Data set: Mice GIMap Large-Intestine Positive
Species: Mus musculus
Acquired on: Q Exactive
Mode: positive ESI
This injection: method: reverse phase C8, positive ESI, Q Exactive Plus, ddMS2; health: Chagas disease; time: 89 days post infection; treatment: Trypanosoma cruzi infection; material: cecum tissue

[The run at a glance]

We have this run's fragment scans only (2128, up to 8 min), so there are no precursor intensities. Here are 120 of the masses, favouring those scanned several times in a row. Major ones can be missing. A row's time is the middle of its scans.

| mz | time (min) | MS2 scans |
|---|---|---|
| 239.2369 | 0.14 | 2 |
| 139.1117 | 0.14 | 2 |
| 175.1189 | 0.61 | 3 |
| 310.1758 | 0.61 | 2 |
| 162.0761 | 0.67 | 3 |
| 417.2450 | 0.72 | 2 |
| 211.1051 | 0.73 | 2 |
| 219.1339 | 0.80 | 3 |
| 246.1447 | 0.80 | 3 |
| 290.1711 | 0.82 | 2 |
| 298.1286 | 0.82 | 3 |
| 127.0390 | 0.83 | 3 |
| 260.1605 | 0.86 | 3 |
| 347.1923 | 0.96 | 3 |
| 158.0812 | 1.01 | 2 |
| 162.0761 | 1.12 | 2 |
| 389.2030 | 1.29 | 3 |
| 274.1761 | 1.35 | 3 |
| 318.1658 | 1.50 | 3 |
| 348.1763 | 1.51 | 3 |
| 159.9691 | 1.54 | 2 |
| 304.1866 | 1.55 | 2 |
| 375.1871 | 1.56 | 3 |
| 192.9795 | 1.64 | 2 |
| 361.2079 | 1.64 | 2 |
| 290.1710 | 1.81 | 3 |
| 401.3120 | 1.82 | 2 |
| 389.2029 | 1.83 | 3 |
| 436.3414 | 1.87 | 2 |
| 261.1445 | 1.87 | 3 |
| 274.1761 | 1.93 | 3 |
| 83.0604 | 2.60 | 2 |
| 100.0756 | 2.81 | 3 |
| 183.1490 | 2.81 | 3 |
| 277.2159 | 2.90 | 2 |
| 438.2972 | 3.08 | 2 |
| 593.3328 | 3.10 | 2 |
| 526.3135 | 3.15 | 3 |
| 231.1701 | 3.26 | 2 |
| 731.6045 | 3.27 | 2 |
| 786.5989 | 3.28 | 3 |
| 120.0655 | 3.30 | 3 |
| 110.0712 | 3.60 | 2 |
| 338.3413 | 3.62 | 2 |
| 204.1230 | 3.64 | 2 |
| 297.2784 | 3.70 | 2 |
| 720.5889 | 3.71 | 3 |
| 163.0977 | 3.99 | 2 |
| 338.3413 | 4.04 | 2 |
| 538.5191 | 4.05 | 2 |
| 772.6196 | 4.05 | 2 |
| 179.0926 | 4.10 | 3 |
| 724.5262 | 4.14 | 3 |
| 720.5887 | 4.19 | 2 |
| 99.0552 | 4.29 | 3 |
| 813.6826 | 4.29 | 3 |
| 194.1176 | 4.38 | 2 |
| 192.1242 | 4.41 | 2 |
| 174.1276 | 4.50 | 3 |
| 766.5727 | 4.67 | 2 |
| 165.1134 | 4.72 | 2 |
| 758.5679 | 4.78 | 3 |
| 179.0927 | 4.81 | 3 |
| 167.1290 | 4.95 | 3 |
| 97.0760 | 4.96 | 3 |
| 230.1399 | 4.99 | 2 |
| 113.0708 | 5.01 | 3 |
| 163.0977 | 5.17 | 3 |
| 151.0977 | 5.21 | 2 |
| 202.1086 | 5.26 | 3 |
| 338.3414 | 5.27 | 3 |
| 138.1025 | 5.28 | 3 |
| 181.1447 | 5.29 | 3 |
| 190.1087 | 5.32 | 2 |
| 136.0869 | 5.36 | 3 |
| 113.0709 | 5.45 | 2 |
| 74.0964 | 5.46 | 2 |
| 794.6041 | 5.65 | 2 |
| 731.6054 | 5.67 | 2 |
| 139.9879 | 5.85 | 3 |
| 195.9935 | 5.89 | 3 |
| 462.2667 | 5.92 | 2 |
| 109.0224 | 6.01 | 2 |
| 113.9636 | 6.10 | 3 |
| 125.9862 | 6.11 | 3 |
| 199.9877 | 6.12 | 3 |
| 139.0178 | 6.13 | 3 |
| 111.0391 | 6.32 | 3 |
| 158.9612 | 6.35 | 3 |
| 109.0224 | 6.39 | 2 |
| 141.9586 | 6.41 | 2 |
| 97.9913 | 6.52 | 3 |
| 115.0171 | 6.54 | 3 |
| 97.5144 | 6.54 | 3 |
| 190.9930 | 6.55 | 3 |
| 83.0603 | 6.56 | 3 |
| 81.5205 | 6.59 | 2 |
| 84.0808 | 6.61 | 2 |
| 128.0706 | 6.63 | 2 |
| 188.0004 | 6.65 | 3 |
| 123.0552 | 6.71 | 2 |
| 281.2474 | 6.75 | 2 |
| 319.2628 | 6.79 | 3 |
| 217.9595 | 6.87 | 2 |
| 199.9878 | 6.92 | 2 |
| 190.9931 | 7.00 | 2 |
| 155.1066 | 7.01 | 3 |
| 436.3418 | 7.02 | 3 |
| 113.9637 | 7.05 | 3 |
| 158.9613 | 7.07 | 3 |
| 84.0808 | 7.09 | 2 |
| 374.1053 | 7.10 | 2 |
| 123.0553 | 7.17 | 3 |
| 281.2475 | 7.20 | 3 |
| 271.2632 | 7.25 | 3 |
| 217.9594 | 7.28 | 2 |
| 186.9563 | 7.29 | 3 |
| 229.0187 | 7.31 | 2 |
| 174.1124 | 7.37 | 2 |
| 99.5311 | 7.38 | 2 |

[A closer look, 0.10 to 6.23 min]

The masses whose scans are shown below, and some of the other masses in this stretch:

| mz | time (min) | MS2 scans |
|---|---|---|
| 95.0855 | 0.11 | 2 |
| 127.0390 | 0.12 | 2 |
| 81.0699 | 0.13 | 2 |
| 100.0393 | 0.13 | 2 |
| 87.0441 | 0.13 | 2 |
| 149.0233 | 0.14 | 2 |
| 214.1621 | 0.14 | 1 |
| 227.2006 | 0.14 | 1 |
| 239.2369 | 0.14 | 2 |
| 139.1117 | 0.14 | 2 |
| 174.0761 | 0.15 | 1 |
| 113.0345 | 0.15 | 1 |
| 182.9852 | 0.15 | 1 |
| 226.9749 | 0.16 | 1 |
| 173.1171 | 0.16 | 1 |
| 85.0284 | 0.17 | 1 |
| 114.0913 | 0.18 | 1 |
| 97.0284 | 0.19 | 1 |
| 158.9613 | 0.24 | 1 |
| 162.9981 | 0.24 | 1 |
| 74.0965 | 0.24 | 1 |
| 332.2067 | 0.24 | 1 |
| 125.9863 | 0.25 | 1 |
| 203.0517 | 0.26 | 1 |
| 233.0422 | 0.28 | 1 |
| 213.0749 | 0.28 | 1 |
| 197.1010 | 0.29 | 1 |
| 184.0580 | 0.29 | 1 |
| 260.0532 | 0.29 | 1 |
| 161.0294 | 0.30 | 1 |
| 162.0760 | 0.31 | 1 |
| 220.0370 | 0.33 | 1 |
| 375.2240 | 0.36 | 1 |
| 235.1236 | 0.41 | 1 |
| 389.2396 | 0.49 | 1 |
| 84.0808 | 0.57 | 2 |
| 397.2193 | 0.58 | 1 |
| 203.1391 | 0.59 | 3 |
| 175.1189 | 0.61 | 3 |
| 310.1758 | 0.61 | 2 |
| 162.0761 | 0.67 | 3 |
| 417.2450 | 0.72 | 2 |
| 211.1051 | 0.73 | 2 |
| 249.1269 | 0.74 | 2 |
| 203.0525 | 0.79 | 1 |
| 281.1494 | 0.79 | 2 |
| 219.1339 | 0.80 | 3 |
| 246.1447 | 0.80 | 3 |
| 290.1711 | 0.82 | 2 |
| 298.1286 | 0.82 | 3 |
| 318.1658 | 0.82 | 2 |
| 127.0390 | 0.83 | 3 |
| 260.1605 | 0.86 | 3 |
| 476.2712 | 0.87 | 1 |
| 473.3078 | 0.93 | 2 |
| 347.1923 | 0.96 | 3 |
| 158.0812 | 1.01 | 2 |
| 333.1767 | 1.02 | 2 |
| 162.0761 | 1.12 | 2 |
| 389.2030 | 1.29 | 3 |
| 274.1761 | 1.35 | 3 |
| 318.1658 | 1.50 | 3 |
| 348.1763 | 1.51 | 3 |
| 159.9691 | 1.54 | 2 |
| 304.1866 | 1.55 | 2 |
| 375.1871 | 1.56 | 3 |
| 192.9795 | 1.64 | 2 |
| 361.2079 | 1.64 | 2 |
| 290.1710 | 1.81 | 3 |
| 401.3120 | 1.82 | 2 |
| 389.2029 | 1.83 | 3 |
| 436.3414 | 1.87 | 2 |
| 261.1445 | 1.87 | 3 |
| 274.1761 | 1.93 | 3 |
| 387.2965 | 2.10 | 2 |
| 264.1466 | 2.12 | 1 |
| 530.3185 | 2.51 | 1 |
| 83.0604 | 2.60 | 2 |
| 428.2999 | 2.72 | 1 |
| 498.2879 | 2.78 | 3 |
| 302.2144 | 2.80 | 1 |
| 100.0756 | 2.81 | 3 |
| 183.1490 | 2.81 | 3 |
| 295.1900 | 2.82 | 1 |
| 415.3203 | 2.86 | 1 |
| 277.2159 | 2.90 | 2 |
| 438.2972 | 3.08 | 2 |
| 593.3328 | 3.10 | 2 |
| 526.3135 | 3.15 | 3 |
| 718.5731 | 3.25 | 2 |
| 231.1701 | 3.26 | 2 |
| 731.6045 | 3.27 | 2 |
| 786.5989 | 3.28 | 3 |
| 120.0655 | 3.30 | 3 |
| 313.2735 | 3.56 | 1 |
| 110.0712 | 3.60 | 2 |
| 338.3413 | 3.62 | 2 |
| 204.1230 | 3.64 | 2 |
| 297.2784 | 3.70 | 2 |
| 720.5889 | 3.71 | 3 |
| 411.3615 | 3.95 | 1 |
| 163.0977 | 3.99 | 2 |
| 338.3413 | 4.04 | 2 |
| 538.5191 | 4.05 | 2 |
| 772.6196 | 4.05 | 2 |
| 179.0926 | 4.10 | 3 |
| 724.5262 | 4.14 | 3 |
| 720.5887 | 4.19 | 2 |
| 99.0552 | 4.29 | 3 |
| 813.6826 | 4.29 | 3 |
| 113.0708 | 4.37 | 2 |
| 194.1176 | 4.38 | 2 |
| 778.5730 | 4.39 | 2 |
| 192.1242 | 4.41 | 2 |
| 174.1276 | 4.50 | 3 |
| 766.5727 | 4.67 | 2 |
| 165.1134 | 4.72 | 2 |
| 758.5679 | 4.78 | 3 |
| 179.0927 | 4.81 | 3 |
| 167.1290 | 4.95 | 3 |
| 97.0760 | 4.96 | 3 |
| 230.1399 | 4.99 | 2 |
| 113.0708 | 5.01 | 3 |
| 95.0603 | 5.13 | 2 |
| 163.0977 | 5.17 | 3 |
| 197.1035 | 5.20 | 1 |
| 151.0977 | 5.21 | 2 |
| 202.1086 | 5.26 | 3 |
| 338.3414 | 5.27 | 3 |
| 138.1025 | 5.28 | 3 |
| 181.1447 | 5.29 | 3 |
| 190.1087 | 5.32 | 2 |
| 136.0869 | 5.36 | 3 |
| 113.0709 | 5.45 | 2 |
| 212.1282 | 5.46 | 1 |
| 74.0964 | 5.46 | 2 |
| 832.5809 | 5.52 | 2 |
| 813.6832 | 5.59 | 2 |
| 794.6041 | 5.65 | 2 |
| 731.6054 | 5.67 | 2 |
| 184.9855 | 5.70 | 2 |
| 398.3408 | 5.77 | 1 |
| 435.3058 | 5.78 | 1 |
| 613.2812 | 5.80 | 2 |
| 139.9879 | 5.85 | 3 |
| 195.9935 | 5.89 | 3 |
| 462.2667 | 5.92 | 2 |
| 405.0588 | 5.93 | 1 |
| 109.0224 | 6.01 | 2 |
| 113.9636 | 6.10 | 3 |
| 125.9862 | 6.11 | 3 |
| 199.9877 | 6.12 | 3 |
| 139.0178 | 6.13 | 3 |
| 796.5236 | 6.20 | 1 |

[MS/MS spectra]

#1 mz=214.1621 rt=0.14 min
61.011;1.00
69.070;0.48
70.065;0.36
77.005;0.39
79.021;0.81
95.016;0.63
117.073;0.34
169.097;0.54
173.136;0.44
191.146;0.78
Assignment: Tentative composition C12H24NS+. The call may need more than this one scan.

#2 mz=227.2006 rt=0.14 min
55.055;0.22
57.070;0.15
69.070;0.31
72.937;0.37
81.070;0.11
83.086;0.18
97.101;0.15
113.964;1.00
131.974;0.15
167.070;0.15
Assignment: Ion C14H27O2+, likely [M+H]+ of C14H26O2; structure open. Much of the strong signal is not assigned to this ion.

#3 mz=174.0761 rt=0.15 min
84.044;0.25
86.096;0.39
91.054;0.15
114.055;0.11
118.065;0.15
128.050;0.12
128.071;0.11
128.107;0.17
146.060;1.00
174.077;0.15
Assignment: The ion is C7H12NO4+.

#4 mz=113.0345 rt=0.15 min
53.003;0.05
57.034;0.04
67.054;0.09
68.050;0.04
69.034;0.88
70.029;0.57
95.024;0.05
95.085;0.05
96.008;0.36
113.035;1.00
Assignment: The ion is C4H5N2O2+. Confidence 1.00.
Fragment ions:
  m/z 113.035 C4H5N2O2+ (precursor)
  m/z 96.008 C4H2NO2+
  m/z 95.024 C4H3N2O+
  m/z 70.029 C3H4NO+
  m/z 57.034 C3H5O+
  m/z 53.003 C3HO+

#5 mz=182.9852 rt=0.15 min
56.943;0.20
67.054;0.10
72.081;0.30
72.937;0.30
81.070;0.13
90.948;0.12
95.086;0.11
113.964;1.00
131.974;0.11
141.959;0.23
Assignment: Likely inorganic or metal-containing ion. Confidence 0.80.

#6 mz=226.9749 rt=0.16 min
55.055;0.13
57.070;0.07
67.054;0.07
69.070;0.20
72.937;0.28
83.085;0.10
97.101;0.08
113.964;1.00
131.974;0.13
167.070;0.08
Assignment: Reads as iron adduct ion (FeC6H7N2O4+). Confidence 0.51.

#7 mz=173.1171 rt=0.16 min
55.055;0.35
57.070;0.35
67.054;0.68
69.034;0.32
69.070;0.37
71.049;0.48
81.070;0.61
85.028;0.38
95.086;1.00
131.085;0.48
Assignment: By mass alone: 95.086 C7H11+, 85.028 C4H5O2+, 81.070 C6H9+, 71.049 C4H7O+, 69.070 C5H9+, 69.034 C4H5O+, 67.054 C5H7+, 57.070 C4H9+, 55.055 C4H7+. No confident formula. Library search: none.

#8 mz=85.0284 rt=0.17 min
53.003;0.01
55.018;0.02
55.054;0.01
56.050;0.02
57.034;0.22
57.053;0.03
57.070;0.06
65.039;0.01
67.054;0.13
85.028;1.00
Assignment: Ion C4H5O2+, likely [M+H]+ of C4H4O2; structure open.

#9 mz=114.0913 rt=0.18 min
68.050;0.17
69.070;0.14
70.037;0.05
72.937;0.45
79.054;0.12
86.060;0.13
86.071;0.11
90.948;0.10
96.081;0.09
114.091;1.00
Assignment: [M+H]+ of C6H11NO; best candidate, uncertain: Caprolactam, OC1=NCCCCC1.

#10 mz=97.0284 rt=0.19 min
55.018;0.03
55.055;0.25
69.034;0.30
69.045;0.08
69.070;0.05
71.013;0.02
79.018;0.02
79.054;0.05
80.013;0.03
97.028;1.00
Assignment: Ion C5H5O2+, likely [M+H]+ of C5H4O2; structure open.

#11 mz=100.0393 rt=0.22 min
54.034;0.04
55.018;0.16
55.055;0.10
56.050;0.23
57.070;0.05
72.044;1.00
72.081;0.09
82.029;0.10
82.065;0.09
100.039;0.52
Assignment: [M+H]+ of C4H5NO2; best candidate, uncertain: Succinimide, O=C1CCC(=O)N1. Confidence 0.56.
Fragment ions:
  m/z 100.039 C4H6NO2+ (precursor)
  m/z 82.029 C4H4NO+
  m/z 72.044 C3H6NO+
  m/z 56.050 C3H6N+
  m/z 55.018 C3H3O+
  m/z 54.034 C3H4N+
Ranked candidates for C4H5NO2 [M+H]+:
  Succinimide, O=C1CCC(=O)N1 0.56
  5-iminooxolan-2-one, N=C1CCC(=O)O1 0.12
  other 0.32

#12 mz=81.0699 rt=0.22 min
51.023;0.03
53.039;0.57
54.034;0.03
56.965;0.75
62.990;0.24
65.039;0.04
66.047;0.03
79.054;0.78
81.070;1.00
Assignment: The ion is C6H9+.

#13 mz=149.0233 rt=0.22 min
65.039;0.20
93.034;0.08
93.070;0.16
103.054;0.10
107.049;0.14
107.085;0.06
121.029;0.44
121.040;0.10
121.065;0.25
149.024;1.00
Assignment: The ion is C8H5O3+.

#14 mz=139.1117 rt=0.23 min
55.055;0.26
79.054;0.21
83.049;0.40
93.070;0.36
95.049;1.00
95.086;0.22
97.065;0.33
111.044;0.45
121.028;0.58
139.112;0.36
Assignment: Precursor loses C3H6 to 97.065, C2H6O to 93.070, C4H8 to 83.049. By mass alone: 97.065 C6H9O+, 95.086 C7H11+, 95.049 C6H7O+, 93.070 C7H9+, 83.049 C5H7O+, 79.054 C6H7+, 55.055 C4H7+. No confident formula. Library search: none.

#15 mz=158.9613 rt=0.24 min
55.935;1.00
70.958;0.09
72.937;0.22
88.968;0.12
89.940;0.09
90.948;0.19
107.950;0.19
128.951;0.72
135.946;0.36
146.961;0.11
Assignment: Likely salt cluster ion. Confidence 0.97.

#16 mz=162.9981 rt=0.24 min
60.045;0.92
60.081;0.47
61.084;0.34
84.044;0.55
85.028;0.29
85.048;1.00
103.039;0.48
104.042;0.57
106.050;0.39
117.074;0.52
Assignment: Likely inorganic or metal-containing ion. A better scan would help confirm this. Confidence 0.78.

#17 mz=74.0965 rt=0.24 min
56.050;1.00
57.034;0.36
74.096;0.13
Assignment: Tentative composition C4H12N+. Much of the strong signal is not assigned to this ion.

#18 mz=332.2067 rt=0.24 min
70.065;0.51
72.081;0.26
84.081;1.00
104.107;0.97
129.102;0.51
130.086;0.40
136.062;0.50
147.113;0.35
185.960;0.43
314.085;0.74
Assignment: Tentative composition C16H30NO6+. The call may need more than this one scan. Confidence 0.62.
Fragment ions:
  m/z 130.086 C6H12NO2+
  m/z 104.107 C5H14NO+
  m/z 84.081 C5H10N+
  m/z 72.081 C4H10N+
  m/z 70.065 C4H8N+

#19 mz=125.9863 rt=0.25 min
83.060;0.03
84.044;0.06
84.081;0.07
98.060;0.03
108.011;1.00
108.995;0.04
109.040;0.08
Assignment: No confident formula. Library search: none.

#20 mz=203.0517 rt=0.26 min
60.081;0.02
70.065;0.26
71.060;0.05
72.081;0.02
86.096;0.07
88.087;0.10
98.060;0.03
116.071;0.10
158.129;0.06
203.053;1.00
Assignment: No confident formula. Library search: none.

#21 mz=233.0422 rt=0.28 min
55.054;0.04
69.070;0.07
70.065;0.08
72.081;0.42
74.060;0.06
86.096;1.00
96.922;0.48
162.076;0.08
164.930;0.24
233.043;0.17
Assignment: By mass alone: 74.060 C3H8NO+, 72.081 C4H10N+, 70.065 C4H8N+. No confident formula. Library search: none.

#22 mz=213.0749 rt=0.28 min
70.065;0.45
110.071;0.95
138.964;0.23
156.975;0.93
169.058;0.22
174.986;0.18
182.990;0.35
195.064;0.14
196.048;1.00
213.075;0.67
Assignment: Tentative composition C6H14KN4O2+. Confidence 0.64.
Fragment ions:
  m/z 213.075 C6H14KN4O2+ (precursor)
  m/z 196.048 C6H11KN3O2+
  m/z 195.064 C6H12KN4O+
  m/z 110.071 C5H8N3+
  m/z 70.065 C4H8N+
Ranked candidates for C6H14N4O2 [M+K]+:
  Arginine, NC(N)=NCCCC(N)C(=O)O 0.31
  other 0.69

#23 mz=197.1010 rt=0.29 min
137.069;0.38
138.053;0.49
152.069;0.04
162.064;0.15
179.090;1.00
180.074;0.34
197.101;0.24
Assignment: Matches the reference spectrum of Arginine. Formula C6H14N4O2, ion [M+Na]+, structure C(N)(CCCNC(=N)N)C(=O)O.
Fragment ions:
  m/z 197.101 C6H14N4NaO2+ (precursor)
  m/z 180.074 C6H11N3NaO2+
  m/z 179.090 C6H12N4NaO+
  m/z 138.053 C5H9NNaO2+
  m/z 137.069 C5H10N2NaO+

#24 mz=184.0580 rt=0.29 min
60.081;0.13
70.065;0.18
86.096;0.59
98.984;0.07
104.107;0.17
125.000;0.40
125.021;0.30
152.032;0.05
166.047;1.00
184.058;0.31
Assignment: Tentative composition C6H11NNaO4+. Confidence 0.57.
Fragment ions:
  m/z 184.058 C6H11NNaO4+ (precursor)
  m/z 166.047 C6H9NNaO3+
  m/z 152.032 C5H7NNaO3+
  m/z 125.021 C4H6NaO3+
  m/z 70.065 C4H8N+
  m/z 60.081 C3H10N+
Ranked candidates for C6H11NO4 [M+Na]+:
  Glutamic acid gamma methyl ester, COC(=O)CCC(N)C(=O)O 0.34
  other 0.66

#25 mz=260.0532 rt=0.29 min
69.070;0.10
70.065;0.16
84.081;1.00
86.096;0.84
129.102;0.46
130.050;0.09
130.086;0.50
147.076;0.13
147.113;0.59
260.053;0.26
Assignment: By mass alone: 130.050 C5H8NO3+, 70.065 C4H8N+, 69.070 C5H9+. No confident formula. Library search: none.

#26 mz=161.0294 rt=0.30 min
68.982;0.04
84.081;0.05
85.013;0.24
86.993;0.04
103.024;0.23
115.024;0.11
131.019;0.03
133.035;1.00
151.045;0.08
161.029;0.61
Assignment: Reads as magnesium adduct ion (MgC4H9O5+). Confidence 0.59.

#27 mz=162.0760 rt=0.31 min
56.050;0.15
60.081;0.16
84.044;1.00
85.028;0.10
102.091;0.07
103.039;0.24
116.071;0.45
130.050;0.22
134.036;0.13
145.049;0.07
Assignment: Formula C6H11NO4, ion [M+H]+. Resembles Glutamic acid gamma methyl ester (NC(CCC(=O)OC)C(=O)O) but not peak for peak; possibly an isomer.
Fragment ions:
  m/z 145.049 C6H9O4+
  m/z 130.050 C5H8NO3+
  m/z 116.071 C5H10NO2+
  m/z 103.039 C4H7O3+
  m/z 85.028 C4H5O2+
  m/z 84.044 C4H6NO+
  m/z 56.050 C3H6N+

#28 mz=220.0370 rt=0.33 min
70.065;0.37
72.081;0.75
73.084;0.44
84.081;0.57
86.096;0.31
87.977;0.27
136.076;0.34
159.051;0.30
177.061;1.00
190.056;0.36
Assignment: The ion is C9H11KNO3+.

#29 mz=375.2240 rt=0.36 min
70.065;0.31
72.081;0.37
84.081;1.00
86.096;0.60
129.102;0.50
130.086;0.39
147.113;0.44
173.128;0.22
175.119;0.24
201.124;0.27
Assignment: Candidate ion formulas, none certain: C16H31N4O6+, score 0.89. The first would be C16H30N4O6 as [M+H]+. Assuming C16H31N4O6+: peaks explained: 201.124 C9H17N2O3+, 175.119 C6H15N4O2+, 173.128 C8H17N2O2+, 147.113 C6H15N2O2+, 130.086 C6H12NO2+, 129.102 C6H13N2O+, 86.096 C5H12N+, 84.081 C5H10N+, 72.081 C4H10N+, 70.065 C4H8N+. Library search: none.

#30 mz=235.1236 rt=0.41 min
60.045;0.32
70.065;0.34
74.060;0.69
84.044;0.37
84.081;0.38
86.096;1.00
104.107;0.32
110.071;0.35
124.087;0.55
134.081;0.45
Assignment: By mass alone: 104.107 C5H14NO+, 86.096 C5H12N+, 84.081 C5H10N+, 84.044 C4H6NO+, 74.060 C3H8NO+, 70.065 C4H8N+, 60.045 C2H6NO+. No confident formula. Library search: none.

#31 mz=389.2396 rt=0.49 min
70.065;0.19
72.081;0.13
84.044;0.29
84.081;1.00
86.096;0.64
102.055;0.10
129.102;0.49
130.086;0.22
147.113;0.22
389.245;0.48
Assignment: Tentatively glutamylleucyllysine, CC(C)CC(NC(=O)C(N)CCC(=O)O)C(=O)NC(CCCCN)C(=O)O or a related isomer (C17H32N4O6, [M+H]+). Confidence 0.52. Class: Polypeptides.
Fragment ions:
  m/z 147.113 C6H15N2O2+
  m/z 130.086 C6H12NO2+
  m/z 129.102 C6H13N2O+
  m/z 102.055 C4H8NO2+
  m/z 86.096 C5H12N+
  m/z 84.081 C5H10N+
  m/z 84.044 C4H6NO+
  m/z 72.081 C4H10N+
  m/z 70.065 C4H8N+
Ranked candidates for C17H32N4O6 [M+H]+:
  glutamylleucyllysine, CC(C)CC(NC(=O)C(N)CCC(=O)O)C(=O)NC(CCCCN)C(=O)O 0.21
  leucylglutamyllysine, CC(C)CC(N)C(=O)NC(CCC(=O)O)C(=O)NC(CCCCN)C(=O)O 0.09
  glutamylisoleucyllysine, CCC(C)C(NC(=O)C(N)CCC(=O)O)C(=O)NC(CCCCN)C(=O)O 0.06
  IEK, CCC(C)C(N)C(=O)NC(CCC(=O)O)C(=O)NC(CCCCN)C(=O)O 0.04
  other 0.60

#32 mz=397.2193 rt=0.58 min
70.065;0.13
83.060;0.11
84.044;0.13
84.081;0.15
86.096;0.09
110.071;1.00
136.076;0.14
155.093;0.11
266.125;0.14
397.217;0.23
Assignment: Tentatively CC(C)CC(NC(=O)C(CCC(N)=O)NC(=O)C(N)Cc1cnc[nH]1)C(=O)O or a related isomer (C17H28N6O5, [M+H]+). Confidence 0.51.
Fragment ions:
  m/z 397.217 C17H29N6O5+ (precursor)
  m/z 266.125 C11H16N5O3+
  m/z 155.093 C6H11N4O+
  m/z 136.076 C8H10NO+
  m/z 110.071 C5H8N3+
  m/z 86.096 C5H12N+
  m/z 84.081 C5H10N+
  m/z 84.044 C4H6NO+
  m/z 83.060 C4H7N2+
  m/z 70.065 C4H8N+

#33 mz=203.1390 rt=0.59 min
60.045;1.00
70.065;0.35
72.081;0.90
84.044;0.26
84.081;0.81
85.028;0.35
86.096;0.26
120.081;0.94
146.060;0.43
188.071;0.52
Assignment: Ion C9H19N2O3+, likely [M+H]+ of C9H18N2O3; structure open. Confidence 0.77.
Fragment ions:
  m/z 120.081 C8H10N+
  m/z 86.096 C5H12N+
  m/z 85.028 C4H5O2+
  m/z 84.081 C5H10N+
  m/z 84.044 C4H6NO+
  m/z 72.081 C4H10N+
  m/z 70.065 C4H8N+
  m/z 60.045 C2H6NO+

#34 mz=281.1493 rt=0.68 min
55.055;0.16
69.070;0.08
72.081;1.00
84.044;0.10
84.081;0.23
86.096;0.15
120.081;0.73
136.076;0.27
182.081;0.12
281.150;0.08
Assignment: Tentatively Val-Tyr, CC(C)C(N)C(=O)NC(Cc1ccc(O)cc1)C(=O)O or a related isomer (C14H20N2O4, [M+H]+). Confidence 0.54. Class: Carboxylic acids and derivatives.
Fragment ions:
  m/z 281.150 C14H21N2O4+ (precursor)
  m/z 182.081 C9H12NO3+
  m/z 136.076 C8H10NO+
  m/z 120.081 C8H10N+
  m/z 86.096 C5H12N+
  m/z 84.081 C5H10N+
  m/z 84.044 C4H6NO+
  m/z 72.081 C4H10N+
  m/z 69.070 C5H9+
  m/z 55.055 C4H7+

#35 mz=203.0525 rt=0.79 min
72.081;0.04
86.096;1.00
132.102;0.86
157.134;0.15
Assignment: No confident formula. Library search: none.

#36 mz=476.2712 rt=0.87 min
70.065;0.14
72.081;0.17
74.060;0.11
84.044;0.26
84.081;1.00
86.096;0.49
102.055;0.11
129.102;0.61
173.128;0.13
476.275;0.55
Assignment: By mass alone: 173.128 C8H17N2O2+, 129.102 C6H13N2O+, 102.055 C4H8NO2+, 86.096 C5H12N+, 84.081 C5H10N+, 84.044 C4H6NO+, 74.060 C3H8NO+, 72.081 C4H10N+, 70.065 C4H8N+. Candidate ion formulas, none certain: C20H38N5O8+, score 0.37. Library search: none.

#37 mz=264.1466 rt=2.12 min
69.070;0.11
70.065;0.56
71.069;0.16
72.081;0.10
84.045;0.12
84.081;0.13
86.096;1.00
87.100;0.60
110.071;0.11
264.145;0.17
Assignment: By mass alone: 110.071 C5H8N3+, 86.096 C5H12N+, 84.081 C5H10N+, 84.045 C4H6NO+, 72.081 C4H10N+, 70.065 C4H8N+, 69.070 C5H9+. No confident formula. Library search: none.

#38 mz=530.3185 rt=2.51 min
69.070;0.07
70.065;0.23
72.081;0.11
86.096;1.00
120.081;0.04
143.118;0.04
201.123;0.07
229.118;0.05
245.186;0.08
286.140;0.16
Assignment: By mass alone: 86.096 C5H12N+, 72.081 C4H10N+, 70.065 C4H8N+, 69.070 C5H9+. No confident formula. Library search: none.

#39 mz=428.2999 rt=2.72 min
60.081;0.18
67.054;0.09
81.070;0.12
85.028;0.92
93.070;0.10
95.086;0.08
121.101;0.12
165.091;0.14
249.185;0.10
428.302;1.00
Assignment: CAR 16:2;O2, C23H41NO6, [M+H]+; acylcarnitine by its class-specific fragments.
Fragment ions:
  m/z 428.302 C23H42NO6+ (precursor)
  m/z 249.185 C16H25O2+
  m/z 165.091 C10H13O2+
  m/z 121.101 C9H13+
  m/z 95.086 C7H11+
  m/z 93.070 C7H9+
  m/z 85.028 C4H5O2+
  m/z 81.070 C6H9+
  m/z 67.054 C5H7+
  m/z 60.081 C3H10N+

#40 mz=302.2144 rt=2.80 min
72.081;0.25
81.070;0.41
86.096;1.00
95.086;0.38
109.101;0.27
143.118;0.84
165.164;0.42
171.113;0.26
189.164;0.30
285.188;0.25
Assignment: Tentative composition C16H32NO2S+. A better scan would help confirm this. Confidence 0.78.
Fragment ions:
  m/z 285.188 C16H29O2S+
  m/z 189.164 C14H21+
  m/z 165.164 C12H21+
  m/z 109.101 C8H13+
  m/z 95.086 C7H11+
  m/z 86.096 C5H12N+
  m/z 81.070 C6H9+
  m/z 72.081 C4H10N+

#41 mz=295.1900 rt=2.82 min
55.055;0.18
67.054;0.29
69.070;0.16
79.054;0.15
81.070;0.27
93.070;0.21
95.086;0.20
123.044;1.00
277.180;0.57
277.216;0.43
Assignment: Precursor loses H2O to 277.180. By mass alone: 123.044 C7H7O2+, 95.086 C7H11+, 93.070 C7H9+, 81.070 C6H9+, 79.054 C6H7+, 69.070 C5H9+, 67.054 C5H7+, 55.055 C4H7+. No confident formula. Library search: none.

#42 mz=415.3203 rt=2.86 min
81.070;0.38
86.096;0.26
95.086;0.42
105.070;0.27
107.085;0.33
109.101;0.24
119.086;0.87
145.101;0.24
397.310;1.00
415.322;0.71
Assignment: Precursor loses H2O to 397.310. By mass alone: 145.101 C11H13+, 119.086 C9H11+, 109.101 C8H13+, 107.085 C8H11+, 105.070 C8H9+, 95.086 C7H11+, 86.096 C5H12N+, 81.070 C6H9+. No confident formula. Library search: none.

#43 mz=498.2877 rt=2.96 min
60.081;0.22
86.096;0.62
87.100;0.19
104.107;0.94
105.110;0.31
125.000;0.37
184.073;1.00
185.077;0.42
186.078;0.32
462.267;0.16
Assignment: Precursor loses 2 H2O to 462.267. By mass alone: 104.107 C5H14NO+, 86.096 C5H12N+, 60.081 C3H10N+. No confident formula. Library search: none.

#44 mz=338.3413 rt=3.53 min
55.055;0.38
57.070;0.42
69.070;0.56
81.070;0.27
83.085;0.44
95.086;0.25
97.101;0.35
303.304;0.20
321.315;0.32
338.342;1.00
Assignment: C22H43NO, seen as [M+H]+: FA 22:1 amide.
Fragment ions:
  m/z 338.342 C22H44NO+ (precursor)
  m/z 321.315 C22H41O+
  m/z 303.304 C22H39+
  m/z 97.101 C7H13+
  m/z 95.086 C7H11+
  m/z 83.085 C6H11+
  m/z 81.070 C6H9+
  m/z 69.070 C5H9+
  m/z 57.070 C4H9+
  m/z 55.055 C4H7+

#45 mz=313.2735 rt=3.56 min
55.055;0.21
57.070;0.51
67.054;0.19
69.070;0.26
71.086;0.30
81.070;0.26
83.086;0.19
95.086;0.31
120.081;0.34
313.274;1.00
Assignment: By mass alone: 95.086 C7H11+, 83.086 C6H11+, 81.070 C6H9+, 71.086 C5H11+, 69.070 C5H9+, 67.054 C5H7+, 57.070 C4H9+, 55.055 C4H7+. No confident formula. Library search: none.

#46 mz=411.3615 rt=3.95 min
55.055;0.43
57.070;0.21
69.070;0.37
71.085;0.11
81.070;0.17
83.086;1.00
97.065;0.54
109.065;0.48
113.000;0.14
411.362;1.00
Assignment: [M+H]+ of C29H46O; best candidate, uncertain: Stigmasta-4,22-dien-3-one, CCC(C=CC(C)C1CCC2C3CCC4=CC(=O)CCC4(C)C3CCC12C)C(C)C. Confidence 0.58.
Fragment ions:
  m/z 411.362 C29H47O+ (precursor)
  m/z 109.065 C7H9O+
  m/z 97.065 C6H9O+
  m/z 83.086 C6H11+
  m/z 81.070 C6H9+
  m/z 71.085 C5H11+
  m/z 69.070 C5H9+
  m/z 57.070 C4H9+
  m/z 55.055 C4H7+
Ranked candidates for C29H46O [M+H]+:
  Stigmasta-4,22-dien-3-one, CCC(C=CC(C)C1CCC2C3CCC4=CC(=O)CCC4(C)C3CCC12C)C(C)C 0.58
  other 0.42

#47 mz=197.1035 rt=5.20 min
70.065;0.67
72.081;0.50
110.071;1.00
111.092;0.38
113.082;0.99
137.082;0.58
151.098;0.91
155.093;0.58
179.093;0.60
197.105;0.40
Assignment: Tentative composition C8H13N4O2+. Confidence 0.77.
Fragment ions:
  m/z 197.105 C8H13N4O2+ (precursor)
  m/z 179.093 C8H11N4O+
  m/z 155.093 C6H11N4O+
  m/z 151.098 C7H11N4+
  m/z 137.082 C6H9N4+
  m/z 113.082 C4H9N4+
  m/z 111.092 C6H11N2+
  m/z 110.071 C5H8N3+
  m/z 72.081 C4H10N+
  m/z 70.065 C4H8N+

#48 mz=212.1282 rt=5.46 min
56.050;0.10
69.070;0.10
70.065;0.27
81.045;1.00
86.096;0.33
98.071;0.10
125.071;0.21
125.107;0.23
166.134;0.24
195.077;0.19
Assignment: Tentative composition C11H18NO3+. Another ion of the same compound would help confirm this.

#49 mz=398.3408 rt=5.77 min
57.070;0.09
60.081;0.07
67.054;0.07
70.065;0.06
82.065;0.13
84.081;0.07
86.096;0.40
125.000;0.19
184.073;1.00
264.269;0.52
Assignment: By mass alone: 86.096 C5H12N+, 84.081 C5H10N+, 82.065 C5H8N+, 70.065 C4H8N+, 67.054 C5H7+, 60.081 C3H10N+, 57.070 C4H9+. No confident formula. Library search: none.

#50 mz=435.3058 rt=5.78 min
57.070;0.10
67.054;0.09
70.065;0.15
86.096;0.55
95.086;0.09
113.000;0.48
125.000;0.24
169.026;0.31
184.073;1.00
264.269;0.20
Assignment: By mass alone: 95.086 C7H11+, 86.096 C5H12N+, 70.065 C4H8N+, 67.054 C5H7+, 57.070 C4H9+. No confident formula. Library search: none.

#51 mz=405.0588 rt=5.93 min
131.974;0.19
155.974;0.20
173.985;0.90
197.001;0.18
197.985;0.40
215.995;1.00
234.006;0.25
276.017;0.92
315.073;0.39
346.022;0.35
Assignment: Precursor loses C5H7NO3 to 276.017. No confident formula. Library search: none.

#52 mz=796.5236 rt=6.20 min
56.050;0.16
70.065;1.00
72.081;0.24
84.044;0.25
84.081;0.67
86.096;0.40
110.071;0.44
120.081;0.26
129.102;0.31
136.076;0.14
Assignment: By mass alone: 136.076 C8H10NO+, 129.102 C6H13N2O+, 120.081 C8H10N+, 110.071 C5H8N3+, 86.096 C5H12N+, 84.081 C5H10N+, 84.044 C4H6NO+, 72.081 C4H10N+, 70.065 C4H8N+, 56.050 C3H6N+. No confident formula. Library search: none.

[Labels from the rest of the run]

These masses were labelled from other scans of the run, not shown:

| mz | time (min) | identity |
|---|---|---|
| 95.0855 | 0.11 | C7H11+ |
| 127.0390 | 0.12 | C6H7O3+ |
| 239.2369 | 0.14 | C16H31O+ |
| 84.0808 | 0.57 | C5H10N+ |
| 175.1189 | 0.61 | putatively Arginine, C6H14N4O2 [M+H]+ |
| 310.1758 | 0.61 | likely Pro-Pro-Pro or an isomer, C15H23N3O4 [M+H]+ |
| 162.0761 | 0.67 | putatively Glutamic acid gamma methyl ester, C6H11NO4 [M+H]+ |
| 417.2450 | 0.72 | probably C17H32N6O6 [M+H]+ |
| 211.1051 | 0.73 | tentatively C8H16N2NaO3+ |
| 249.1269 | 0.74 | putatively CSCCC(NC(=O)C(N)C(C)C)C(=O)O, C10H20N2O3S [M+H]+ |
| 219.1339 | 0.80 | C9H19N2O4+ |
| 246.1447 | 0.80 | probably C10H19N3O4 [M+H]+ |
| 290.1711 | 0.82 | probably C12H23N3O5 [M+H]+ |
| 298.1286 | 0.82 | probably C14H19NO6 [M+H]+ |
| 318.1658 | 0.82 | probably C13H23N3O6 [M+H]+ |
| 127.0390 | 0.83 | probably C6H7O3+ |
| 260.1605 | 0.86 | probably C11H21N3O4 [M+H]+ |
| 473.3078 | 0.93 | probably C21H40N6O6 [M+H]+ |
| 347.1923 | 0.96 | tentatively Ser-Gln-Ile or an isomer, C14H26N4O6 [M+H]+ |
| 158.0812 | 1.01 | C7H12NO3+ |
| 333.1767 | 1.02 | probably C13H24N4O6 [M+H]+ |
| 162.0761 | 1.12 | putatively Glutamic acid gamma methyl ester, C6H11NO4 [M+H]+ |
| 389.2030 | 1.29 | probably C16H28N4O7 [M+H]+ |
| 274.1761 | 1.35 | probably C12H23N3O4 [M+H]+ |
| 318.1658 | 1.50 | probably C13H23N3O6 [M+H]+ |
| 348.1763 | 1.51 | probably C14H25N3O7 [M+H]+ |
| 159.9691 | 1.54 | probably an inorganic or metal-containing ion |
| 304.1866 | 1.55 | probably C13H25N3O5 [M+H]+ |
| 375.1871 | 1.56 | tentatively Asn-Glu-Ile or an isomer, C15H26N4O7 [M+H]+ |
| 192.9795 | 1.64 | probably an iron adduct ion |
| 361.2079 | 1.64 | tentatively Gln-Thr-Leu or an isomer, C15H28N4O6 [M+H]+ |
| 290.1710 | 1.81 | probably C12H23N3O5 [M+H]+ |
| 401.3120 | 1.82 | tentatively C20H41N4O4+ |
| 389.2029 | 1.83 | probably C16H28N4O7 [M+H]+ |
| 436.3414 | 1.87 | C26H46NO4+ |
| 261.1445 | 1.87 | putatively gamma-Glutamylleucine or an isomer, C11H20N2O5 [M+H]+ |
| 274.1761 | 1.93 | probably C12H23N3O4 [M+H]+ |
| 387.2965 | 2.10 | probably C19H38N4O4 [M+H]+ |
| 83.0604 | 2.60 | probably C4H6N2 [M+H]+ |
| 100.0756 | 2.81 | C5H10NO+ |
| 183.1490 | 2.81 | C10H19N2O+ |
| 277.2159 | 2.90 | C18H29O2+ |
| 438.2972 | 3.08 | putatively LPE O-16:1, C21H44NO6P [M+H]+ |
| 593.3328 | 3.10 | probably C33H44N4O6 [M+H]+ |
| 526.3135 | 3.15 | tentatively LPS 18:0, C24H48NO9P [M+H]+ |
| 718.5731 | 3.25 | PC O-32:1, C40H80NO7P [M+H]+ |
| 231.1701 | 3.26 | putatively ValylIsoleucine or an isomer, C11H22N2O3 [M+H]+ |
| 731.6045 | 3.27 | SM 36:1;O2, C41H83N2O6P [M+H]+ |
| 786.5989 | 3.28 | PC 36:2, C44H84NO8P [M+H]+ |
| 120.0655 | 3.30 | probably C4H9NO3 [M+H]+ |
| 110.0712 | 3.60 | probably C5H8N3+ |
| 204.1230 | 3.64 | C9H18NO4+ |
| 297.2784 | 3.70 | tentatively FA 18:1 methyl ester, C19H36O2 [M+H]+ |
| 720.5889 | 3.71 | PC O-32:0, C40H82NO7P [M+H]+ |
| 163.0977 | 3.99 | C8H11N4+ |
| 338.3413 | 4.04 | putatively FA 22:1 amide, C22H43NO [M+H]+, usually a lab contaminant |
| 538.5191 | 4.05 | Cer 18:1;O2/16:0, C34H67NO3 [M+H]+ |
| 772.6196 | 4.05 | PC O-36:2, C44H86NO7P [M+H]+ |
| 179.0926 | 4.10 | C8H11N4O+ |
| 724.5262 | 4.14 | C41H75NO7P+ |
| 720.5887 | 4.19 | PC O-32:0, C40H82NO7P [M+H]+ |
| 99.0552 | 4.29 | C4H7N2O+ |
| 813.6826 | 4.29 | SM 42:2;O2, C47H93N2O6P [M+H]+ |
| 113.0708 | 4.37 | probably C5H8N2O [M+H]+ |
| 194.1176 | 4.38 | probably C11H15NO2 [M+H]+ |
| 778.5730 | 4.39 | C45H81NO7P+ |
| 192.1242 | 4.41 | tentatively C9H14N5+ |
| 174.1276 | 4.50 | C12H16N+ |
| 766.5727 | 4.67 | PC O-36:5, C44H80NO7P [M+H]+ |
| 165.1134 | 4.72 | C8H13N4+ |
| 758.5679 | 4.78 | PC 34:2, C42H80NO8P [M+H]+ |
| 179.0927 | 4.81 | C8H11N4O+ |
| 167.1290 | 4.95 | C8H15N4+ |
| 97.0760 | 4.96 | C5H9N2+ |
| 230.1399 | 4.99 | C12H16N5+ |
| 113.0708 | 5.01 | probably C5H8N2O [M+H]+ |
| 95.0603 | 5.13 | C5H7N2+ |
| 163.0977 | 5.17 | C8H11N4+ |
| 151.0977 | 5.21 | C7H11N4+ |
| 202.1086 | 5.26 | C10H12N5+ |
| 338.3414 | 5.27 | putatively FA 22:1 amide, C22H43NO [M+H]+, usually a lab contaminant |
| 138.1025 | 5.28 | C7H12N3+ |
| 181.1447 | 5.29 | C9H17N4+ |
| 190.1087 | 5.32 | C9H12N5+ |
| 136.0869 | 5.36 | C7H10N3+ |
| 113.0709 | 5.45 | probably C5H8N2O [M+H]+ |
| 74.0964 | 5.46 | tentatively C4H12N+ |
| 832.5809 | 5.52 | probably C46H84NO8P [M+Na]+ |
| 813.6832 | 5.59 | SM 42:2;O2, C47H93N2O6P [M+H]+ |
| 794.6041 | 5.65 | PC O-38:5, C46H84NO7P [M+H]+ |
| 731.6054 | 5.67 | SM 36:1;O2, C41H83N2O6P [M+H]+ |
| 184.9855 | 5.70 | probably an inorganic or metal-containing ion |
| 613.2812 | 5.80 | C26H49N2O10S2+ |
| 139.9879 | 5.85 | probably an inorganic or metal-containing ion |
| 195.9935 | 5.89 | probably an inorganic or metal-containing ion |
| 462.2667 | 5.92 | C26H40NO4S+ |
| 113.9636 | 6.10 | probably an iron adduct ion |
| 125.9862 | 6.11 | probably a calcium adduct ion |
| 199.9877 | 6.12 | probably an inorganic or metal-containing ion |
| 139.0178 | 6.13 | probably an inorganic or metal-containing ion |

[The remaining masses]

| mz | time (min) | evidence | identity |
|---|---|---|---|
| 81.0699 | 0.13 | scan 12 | probably C6H9+ |
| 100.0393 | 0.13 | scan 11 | tentatively Succinimide, C4H5NO2 [M+H]+ |
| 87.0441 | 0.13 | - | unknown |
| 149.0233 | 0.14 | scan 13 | probably C8H5O3+ |
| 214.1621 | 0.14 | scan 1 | tentatively C12H24NS+ |
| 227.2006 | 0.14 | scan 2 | probably C14H26O2 [M+H]+ (the spectrum may be mixed) |
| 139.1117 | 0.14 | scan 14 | unknown |
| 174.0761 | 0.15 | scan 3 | probably C7H12NO4+ |
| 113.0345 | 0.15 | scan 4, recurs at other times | C4H5N2O2+ (perhaps background, or a peak's tail) |
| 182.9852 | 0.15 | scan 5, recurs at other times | probably an inorganic or metal-containing ion (perhaps background, or a peak's tail) |
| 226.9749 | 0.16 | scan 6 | probably an iron adduct ion |
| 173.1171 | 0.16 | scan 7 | unknown |
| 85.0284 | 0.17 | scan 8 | probably C4H4O2 [M+H]+ |
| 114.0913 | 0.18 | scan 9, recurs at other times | tentatively Caprolactam, C6H11NO [M+H]+, usually a lab contaminant (perhaps background, or a peak's tail) |
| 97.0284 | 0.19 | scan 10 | probably C5H4O2 [M+H]+ |
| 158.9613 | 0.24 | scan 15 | probably a salt cluster ion |
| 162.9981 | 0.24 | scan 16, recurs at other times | probably an inorganic or metal-containing ion (perhaps background, or a peak's tail) |
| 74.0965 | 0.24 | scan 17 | tentatively C4H12N+ (the spectrum may be mixed) |
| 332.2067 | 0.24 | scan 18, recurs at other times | tentatively C16H30NO6+ (perhaps background, or a peak's tail) |
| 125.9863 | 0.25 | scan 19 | unknown |
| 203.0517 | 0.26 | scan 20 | unknown |
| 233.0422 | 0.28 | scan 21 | unknown |
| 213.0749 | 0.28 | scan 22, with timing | probably [M+K]+ of the molecule that gives 197.1010 (putatively Arginine) |
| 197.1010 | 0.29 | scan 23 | putatively Arginine, C6H14N4O2 [M+Na]+ |
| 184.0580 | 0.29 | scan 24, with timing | probably [M+Na]+ of the molecule that gives 162.0760 (tentatively Glutamic acid gamma methyl ester or an isomer) |
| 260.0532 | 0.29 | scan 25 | unknown |
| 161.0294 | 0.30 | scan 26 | probably a magnesium adduct ion |
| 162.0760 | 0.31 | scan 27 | tentatively Glutamic acid gamma methyl ester or an isomer, C6H11NO4 [M+H]+ |
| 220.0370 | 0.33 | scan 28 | probably C9H11KNO3+ |
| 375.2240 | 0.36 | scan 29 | unknown |
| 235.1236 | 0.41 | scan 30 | unknown |
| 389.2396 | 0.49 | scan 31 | tentatively glutamylleucyllysine or an isomer, C17H32N4O6 [M+H]+ |
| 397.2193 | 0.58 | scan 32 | tentatively CC(C)CC(NC(=O)C(CCC(N)=O)NC(=O)C(N)Cc1cnc[nH]1)C(=O)O or an isomer, C17H28N6O5 [M+H]+ |
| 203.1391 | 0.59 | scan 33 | probably C9H18N2O3 [M+H]+ |
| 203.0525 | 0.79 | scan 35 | unknown |
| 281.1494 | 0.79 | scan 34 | tentatively Val-Tyr or an isomer, C14H20N2O4 [M+H]+ |
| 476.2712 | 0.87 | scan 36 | unknown |
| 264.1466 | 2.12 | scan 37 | unknown |
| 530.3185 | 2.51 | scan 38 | unknown |
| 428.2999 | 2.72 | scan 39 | CAR 16:2;O2, C23H41NO6 [M+H]+ |
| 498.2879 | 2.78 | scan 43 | unknown |
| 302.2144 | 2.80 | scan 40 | tentatively C16H32NO2S+ |
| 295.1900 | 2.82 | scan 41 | unknown |
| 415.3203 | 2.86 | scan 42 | unknown |
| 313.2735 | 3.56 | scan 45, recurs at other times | unknown (perhaps background, or a peak's tail) |
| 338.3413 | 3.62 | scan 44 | putatively FA 22:1 amide, C22H43NO [M+H]+, usually a lab contaminant |
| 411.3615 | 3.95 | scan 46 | tentatively Stigmasta-4,22-dien-3-one, C29H46O [M+H]+ |
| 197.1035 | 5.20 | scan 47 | tentatively C8H13N4O2+ |
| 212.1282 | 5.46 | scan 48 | tentatively C11H18NO3+ |
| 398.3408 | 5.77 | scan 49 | unknown |
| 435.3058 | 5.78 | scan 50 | unknown |
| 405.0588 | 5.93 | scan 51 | unknown |
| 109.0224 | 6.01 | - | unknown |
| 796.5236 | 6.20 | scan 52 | unknown |

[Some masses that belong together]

- At 0.29 min, 2 masses probably come from one molecule, putatively Arginine (C6H14N4O2): 197.1010 [M+Na]+ and 213.0749 [M+K]+.
- At 0.31 min, 2 masses probably come from one molecule, tentatively Glutamic acid gamma methyl ester or an isomer (C6H11NO4): 162.0760 [M+H]+ and 184.0580 [M+Na]+.